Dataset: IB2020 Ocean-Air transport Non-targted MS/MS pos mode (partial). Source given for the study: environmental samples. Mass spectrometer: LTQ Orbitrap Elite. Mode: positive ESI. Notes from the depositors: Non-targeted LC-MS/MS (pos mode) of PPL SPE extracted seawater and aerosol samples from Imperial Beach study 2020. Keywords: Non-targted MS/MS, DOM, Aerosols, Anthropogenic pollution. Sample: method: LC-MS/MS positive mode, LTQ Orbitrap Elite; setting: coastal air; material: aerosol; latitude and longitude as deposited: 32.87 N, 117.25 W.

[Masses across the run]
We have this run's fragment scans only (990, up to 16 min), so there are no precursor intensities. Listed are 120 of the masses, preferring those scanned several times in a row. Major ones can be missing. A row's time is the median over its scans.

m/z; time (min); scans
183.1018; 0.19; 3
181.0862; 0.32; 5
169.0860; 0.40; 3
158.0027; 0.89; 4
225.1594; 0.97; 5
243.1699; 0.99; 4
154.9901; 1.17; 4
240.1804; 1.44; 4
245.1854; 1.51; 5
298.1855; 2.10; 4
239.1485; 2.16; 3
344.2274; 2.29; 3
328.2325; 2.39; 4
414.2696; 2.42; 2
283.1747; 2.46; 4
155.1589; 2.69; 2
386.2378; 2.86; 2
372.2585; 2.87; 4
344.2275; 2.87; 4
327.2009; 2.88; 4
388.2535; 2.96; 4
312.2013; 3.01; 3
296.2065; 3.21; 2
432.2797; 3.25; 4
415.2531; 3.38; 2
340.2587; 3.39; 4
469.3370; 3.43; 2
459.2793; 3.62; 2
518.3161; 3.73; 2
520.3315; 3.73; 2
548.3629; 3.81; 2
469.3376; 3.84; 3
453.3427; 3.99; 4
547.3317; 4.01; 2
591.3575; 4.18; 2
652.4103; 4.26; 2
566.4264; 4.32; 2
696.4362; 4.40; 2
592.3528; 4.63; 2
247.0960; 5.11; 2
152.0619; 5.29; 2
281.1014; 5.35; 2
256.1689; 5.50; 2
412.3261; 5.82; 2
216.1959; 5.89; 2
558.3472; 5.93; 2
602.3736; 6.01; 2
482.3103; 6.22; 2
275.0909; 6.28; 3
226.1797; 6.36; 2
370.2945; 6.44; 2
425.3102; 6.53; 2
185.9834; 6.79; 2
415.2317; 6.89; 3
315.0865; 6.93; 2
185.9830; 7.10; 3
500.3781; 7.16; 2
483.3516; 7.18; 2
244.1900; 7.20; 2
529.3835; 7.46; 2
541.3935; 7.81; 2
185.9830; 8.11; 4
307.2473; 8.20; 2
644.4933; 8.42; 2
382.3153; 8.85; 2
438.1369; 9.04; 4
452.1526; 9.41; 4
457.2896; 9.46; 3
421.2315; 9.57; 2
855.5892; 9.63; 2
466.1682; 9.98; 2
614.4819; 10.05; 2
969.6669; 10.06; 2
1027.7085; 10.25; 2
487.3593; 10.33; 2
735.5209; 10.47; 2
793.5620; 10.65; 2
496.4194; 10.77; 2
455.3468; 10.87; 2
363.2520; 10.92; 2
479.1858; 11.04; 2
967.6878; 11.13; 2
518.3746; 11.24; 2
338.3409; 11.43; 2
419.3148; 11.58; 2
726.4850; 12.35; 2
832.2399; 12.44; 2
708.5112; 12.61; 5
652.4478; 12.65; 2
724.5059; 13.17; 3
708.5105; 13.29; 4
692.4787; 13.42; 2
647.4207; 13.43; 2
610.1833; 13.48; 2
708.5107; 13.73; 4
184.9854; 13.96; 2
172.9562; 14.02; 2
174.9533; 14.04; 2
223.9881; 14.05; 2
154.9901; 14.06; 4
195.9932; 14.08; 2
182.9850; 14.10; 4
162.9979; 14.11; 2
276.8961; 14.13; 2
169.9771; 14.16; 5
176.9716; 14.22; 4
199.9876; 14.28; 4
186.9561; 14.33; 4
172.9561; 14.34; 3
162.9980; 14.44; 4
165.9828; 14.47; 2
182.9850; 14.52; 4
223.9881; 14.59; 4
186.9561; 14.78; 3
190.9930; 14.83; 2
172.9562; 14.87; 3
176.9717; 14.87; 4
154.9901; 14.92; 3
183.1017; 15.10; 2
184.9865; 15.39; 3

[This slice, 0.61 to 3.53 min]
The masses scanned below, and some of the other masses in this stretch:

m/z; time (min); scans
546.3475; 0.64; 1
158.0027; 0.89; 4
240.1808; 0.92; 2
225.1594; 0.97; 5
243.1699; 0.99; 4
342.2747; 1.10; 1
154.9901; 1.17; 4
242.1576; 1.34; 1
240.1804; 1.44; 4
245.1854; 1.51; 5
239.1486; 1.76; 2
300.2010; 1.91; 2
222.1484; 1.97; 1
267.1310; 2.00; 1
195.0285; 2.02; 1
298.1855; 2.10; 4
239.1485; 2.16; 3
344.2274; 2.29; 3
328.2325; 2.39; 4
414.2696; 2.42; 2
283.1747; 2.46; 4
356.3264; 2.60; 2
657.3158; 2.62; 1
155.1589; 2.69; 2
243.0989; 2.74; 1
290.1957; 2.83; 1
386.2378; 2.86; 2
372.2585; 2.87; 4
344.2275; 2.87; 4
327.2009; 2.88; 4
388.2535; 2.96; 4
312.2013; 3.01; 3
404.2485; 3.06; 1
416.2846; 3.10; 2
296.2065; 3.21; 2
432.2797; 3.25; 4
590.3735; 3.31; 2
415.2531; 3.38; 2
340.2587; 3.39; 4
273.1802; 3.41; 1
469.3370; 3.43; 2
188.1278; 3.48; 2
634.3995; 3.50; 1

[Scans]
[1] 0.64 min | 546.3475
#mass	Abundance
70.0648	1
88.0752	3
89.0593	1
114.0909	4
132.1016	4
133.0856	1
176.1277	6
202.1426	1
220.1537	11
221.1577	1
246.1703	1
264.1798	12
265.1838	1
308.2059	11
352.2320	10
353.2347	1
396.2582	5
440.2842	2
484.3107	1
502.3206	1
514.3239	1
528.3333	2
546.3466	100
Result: Ion C24H52NO12+, likely [M+H]+ of C24H51NO12; structure open. (p = 0.72).
Assigned peaks:
  m/z 546.3466 precursor
  m/z 502.3206 C22H48NO11+ (C2H4O lost)
  m/z 484.3107 C22H46NO10+ (C2H6O2 lost)
  m/z 440.2842 C20H42NO9+
  m/z 396.2582 C18H38NO8+
  m/z 352.2320 C16H34NO7+
  m/z 308.2059 C14H30NO6+
  m/z 264.1798 C12H26NO5+
  m/z 220.1537 C10H22NO4+
  m/z 202.1426 C10H20NO3+
  m/z 176.1277 C8H18NO3+
  m/z 133.0856 C6H13O3+
  m/z 132.1016 C6H14NO2+
  m/z 114.0909 C6H12NO+
  m/z 89.0593 C4H9O2+
  m/z 88.0752 C4H10NO+
  m/z 70.0648 C4H8N+
Candidates for C24H51NO12 [M+H]+, with the chance of each:
  OCCOCCOCCOCCOCCOCCNCCOCCOCCOCCOCCOCCO, p=0.10
  OCCOCCOCCOCCNCCOCCOCCOCCOCCOCCOCCOCCO, p=0.08
  OCCOCCOCCOCCOCCNCCOCCOCCOCCOCCOCCOCCO, p=0.05
  something else, p=0.77

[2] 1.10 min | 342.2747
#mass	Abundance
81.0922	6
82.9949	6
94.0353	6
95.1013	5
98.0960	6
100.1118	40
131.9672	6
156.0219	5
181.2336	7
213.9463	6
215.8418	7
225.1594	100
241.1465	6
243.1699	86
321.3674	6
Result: Small ions: 100.1118 C6H14N+, 98.0960 C6H12N+. Ranked ion formulas (unconfirmed): C18H36N3O3+, score 0.47. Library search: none.

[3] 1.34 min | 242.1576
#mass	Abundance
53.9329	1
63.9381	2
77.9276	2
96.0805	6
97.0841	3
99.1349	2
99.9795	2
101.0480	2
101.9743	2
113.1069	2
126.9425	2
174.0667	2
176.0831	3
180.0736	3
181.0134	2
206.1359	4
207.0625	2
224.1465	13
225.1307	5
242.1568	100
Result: Precursor loses NH3 to 225.1307, H2O to 224.1465, 2 H2O to 206.1359. Small ions: 113.1069 C6H13N2+, 96.0805 C6H10N+. No formula scored well. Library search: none.

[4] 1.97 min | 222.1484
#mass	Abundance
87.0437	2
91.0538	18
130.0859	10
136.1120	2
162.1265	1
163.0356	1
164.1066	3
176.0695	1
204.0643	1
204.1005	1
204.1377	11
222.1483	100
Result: Ion formula C13H20NO2+; adduct and structure open. A better scan would help confirm this. (p = 0.98).
Assigned peaks:
  m/z 222.1483 precursor
  m/z 204.1377 C13H18NO+ (H2O lost)
  m/z 164.1066 C10H14NO+ (C3H6O lost)
  m/z 162.1265 C11H16N+ (C2H4O2 lost)
  m/z 136.1120 C9H14N+ (C4H6O2 lost)
  m/z 130.0859 C6H12NO2+ (C7H8 lost)
  m/z 91.0538 C7H7+
  m/z 87.0437 C4H7O2+

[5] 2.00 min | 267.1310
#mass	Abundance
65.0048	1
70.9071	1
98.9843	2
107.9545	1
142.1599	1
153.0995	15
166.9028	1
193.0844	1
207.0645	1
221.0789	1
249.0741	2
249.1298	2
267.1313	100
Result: Tentative composition C11H20N2NaO4+. (p = 0.81).
Assigned peaks:
  m/z 267.1313 precursor
  m/z 193.0844 C11H13O3+
  m/z 153.0995 C6H14N2NaO+

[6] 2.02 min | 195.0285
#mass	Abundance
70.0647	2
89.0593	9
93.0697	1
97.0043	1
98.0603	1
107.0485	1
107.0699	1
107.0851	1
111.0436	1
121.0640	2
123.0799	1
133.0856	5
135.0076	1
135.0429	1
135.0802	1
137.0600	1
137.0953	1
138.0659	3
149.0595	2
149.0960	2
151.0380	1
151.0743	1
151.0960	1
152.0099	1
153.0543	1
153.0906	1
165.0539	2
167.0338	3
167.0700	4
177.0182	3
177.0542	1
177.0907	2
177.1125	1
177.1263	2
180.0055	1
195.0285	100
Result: Probably not a sample metabolite as such: calcium adduct ion, CaC3H11N2O5+. (p = 0.51)

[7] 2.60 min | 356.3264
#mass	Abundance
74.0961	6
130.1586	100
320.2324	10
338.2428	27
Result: Small ions: 130.1586 C8H20N+, 74.0961 C4H12N+. Ranked ion formulas (unconfirmed): C20H42N3O2+, score 0.47. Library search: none.

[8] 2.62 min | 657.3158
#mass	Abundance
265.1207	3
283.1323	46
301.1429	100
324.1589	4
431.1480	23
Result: Ranked ion formulas (unconfirmed): C38H45N2O8+, score 0.31. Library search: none.

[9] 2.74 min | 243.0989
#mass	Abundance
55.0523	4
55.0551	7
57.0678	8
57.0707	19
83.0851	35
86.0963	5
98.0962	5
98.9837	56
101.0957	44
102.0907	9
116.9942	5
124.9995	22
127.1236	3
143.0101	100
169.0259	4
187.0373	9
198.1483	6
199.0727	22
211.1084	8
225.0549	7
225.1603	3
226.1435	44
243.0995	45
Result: Tentatively 2-butoxyethyl 2-hydroxyethyl hydrogen phosphate, CCCCOCCOP(=O)(O)OCCO (C8H19O6P, [M+H]+). (p = 0.59). Likely class: Organic phosphoric acids and derivatives.
Assigned peaks:
  m/z 243.0995 precursor
  m/z 199.0727 C6H16O5P+ (C2H4O lost)
  m/z 169.0259 C4H10O5P+ (C4H10O lost)
  m/z 143.0101 C2H8O5P+
  m/z 124.9995 C2H6O4P+
  m/z 101.0957 C6H13O+
  m/z 98.9837 H4O4P+
  m/z 83.0851 C6H11+
  m/z 57.0707 C4H9+
Candidates for C8H19O6P [M+H]+, with the chance of each:
  2-butoxyethyl 2-hydroxyethyl hydrogen phosphate, CCCCOCCOP(=O)(O)OCCO, p=0.59
  something else, p=0.41

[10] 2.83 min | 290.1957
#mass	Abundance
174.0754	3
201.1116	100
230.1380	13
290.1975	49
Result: Tentative composition C14H28NO5+. Another ion of the same compound would help confirm this. (p = 0.66).
Assigned peaks:
  m/z 290.1975 precursor
  m/z 230.1380 C11H20NO4+ (C3H8O lost)
  m/z 201.1116 C10H17O4+ (C4H11NO lost)

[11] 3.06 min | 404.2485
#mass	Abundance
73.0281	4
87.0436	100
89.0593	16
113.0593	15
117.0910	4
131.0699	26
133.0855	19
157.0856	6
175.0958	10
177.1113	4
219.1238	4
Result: Tentative composition C16H38NO10+. Another ion of the same compound would help confirm this. (p = 0.88).
Assigned peaks:
  m/z 175.0958 C8H15O4+
  m/z 157.0856 C8H13O3+
  m/z 133.0855 C6H13O3+
  m/z 131.0699 C6H11O3+
  m/z 113.0593 C6H9O2+
  m/z 89.0593 C4H9O2+
  m/z 87.0436 C4H7O2+

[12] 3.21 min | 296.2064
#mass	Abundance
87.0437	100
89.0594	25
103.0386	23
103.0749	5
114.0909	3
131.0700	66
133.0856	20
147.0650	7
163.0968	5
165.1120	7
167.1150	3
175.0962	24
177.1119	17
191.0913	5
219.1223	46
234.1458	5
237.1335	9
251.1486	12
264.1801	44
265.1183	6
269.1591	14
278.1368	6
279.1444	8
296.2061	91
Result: Tentative composition C13H30NO6+. (p = 0.65).
Assigned peaks:
  m/z 296.2061 precursor
  m/z 264.1801 C12H26NO5+ (CH4O lost)
  m/z 251.1486 C11H23O6+ (C2H7N lost)
  m/z 237.1335 C10H21O6+ (C3H9N lost)
  m/z 219.1223 C10H19O5+
  m/z 177.1119 C8H17O4+
  m/z 165.1120 C7H17O4+
  m/z 163.0968 C7H15O4+
  m/z 147.0650 C6H11O4+
  m/z 133.0856 C6H13O3+
  m/z 131.0700 C6H11O3+
  m/z 103.0749 C5H11O2+
  m/z 103.0386 C4H7O3+
  m/z 89.0594 C4H9O2+
  m/z 87.0437 C4H7O2+

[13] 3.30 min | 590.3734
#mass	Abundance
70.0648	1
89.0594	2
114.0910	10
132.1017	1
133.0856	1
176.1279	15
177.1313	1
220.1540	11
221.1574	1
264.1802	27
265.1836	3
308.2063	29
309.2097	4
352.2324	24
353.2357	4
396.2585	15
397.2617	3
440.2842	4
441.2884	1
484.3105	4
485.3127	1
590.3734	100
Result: Tentative composition C26H56NO13+. (p = 0.53).
Assigned peaks:
  m/z 590.3734 precursor
  m/z 484.3105 C22H46NO10+
  m/z 440.2842 C20H42NO9+
  m/z 396.2585 C18H38NO8+
  m/z 352.2324 C16H34NO7+
  m/z 308.2063 C14H30NO6+
  m/z 264.1802 C12H26NO5+
  m/z 220.1540 C10H22NO4+
  m/z 176.1279 C8H18NO3+
  m/z 132.1017 C6H14NO2+
  m/z 114.0910 C6H12NO+
  m/z 89.0594 C4H9O2+
  m/z 70.0648 C4H8N+
Candidates for C26H55NO13 [M+H]+, with the chance of each:
  OCCOCCOCCOCCOCCOCCNCCOCCOCCOCCOCCOCCOCCO, p=0.06
  NCCOCCOCCOCCOCCOCCOCCOCCOCCOCCOCCOCCOCCO, p=0.05
  something else, p=0.89

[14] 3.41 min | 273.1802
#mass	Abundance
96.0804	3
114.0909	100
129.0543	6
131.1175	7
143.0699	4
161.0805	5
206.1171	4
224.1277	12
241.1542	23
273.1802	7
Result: Ion C13H25N2O4+, likely [M+H]+ of C13H24N2O4; structure open. (p = 0.99). Likely class: Fatty Acyls.
Assigned peaks:
  m/z 273.1802 precursor
  m/z 241.1542 C12H21N2O3+ (CH4O lost)
  m/z 224.1277 C12H18NO3+
  m/z 161.0805 C7H13O4+
  m/z 143.0699 C7H11O3+
  m/z 131.1175 C6H15N2O+
  m/z 129.0543 C6H9O3+
  m/z 114.0909 C6H12NO+
Candidates for C13H24N2O4 [M+H]+, with the chance of each:
  NC(=O)CCCCCNC(=O)CCCCCC(=O)O (in silico), p=0.07
  COC(=O)CCCCC(=O)NCCCCCC(N)=O (in silico), p=0.05
  something else, p=0.88

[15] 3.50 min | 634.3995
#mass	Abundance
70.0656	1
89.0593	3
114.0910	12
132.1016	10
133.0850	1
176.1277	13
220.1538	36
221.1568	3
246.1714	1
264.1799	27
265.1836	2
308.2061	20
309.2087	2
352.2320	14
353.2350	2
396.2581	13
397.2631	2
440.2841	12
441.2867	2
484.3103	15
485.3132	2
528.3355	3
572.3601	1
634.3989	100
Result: Tentative composition C28H60NO14+. (p = 0.59).
Assigned peaks:
  m/z 634.3989 precursor
  m/z 528.3355 C24H50NO11+
  m/z 484.3103 C22H46NO10+
  m/z 440.2841 C20H42NO9+
  m/z 396.2581 C18H38NO8+
  m/z 352.2320 C16H34NO7+
  m/z 308.2061 C14H30NO6+
  m/z 264.1799 C12H26NO5+
  m/z 220.1538 C10H22NO4+
  m/z 176.1277 C8H18NO3+
  m/z 133.0850 C6H13O3+
  m/z 132.1016 C6H14NO2+
  m/z 114.0910 C6H12NO+
  m/z 89.0593 C4H9O2+
  m/z 70.0656 C4H8N+
Candidates for C28H59NO14 [M+H]+, with the chance of each:
  NCCOCCOCCOCCOCCOCCOCCOCCOCCOCCOCCOCCOCCOCCO, p=0.06
  OCCOCCOCCOCCOCCOCCOCCNCCOCCOCCOCCOCCOCCOCCO, p=0.06
  OCCOCCOCCOCCOCCOCCNCCOCCOCCOCCOCCOCCOCCOCCO, p=0.05
  something else, p=0.83

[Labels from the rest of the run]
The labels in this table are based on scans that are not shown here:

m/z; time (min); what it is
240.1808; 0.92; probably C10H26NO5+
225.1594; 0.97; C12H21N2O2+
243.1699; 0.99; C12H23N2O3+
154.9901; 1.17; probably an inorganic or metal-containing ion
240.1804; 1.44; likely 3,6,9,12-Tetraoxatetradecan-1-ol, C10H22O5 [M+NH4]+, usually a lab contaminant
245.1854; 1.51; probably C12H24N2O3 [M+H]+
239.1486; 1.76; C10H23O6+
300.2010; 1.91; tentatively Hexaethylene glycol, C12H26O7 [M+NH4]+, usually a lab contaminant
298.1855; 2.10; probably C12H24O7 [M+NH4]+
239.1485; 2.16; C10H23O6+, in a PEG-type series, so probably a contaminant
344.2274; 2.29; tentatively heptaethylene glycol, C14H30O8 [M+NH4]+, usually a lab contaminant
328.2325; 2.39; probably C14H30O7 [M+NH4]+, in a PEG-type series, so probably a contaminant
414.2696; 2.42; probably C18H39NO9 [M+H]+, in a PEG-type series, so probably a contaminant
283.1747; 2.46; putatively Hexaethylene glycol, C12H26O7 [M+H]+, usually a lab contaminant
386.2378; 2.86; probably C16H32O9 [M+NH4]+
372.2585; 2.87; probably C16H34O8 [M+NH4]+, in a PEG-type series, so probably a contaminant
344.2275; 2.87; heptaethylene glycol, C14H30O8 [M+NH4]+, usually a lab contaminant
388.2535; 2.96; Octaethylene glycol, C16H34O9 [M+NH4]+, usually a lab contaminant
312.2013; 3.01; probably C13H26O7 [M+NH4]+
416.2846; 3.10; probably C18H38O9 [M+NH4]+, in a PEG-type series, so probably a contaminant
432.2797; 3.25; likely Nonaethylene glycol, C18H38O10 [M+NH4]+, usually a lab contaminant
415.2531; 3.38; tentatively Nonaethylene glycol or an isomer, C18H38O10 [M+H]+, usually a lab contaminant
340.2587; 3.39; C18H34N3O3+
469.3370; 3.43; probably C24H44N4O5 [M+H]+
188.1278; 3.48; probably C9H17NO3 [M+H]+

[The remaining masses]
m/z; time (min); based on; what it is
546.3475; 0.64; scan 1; probably C24H51NO12 [M+H]+
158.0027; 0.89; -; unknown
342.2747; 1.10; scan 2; unknown
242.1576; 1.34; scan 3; unknown
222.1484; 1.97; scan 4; probably C13H20NO2+
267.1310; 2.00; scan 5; tentatively C11H20N2NaO4+
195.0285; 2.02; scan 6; probably a calcium adduct ion
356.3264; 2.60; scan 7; unknown
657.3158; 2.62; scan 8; unknown
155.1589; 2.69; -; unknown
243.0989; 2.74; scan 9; tentatively 2-butoxyethyl 2-hydroxyethyl hydrogen phosphate, C8H19O6P [M+H]+, usually a lab contaminant
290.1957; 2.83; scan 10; tentatively C14H28NO5+
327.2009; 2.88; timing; probably [M+H]+ of the molecule that gives 344.2275 (heptaethylene glycol), usually a lab contaminant
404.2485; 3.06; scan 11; tentatively C16H38NO10+
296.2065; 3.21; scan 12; tentatively C13H30NO6+
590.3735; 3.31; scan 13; tentatively C26H56NO13+, in a PEG-type series, so probably a contaminant
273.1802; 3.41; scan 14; probably C13H24N2O4 [M+H]+
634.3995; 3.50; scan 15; tentatively C28H60NO14+, in a PEG-type series, so probably a contaminant

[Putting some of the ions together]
- At 2.87 min, 2 masses probably come from one molecule, heptaethylene glycol (C14H30O8), usually a lab contaminant: 344.2275 [M+NH4]+ and 327.2009 [M+H]+.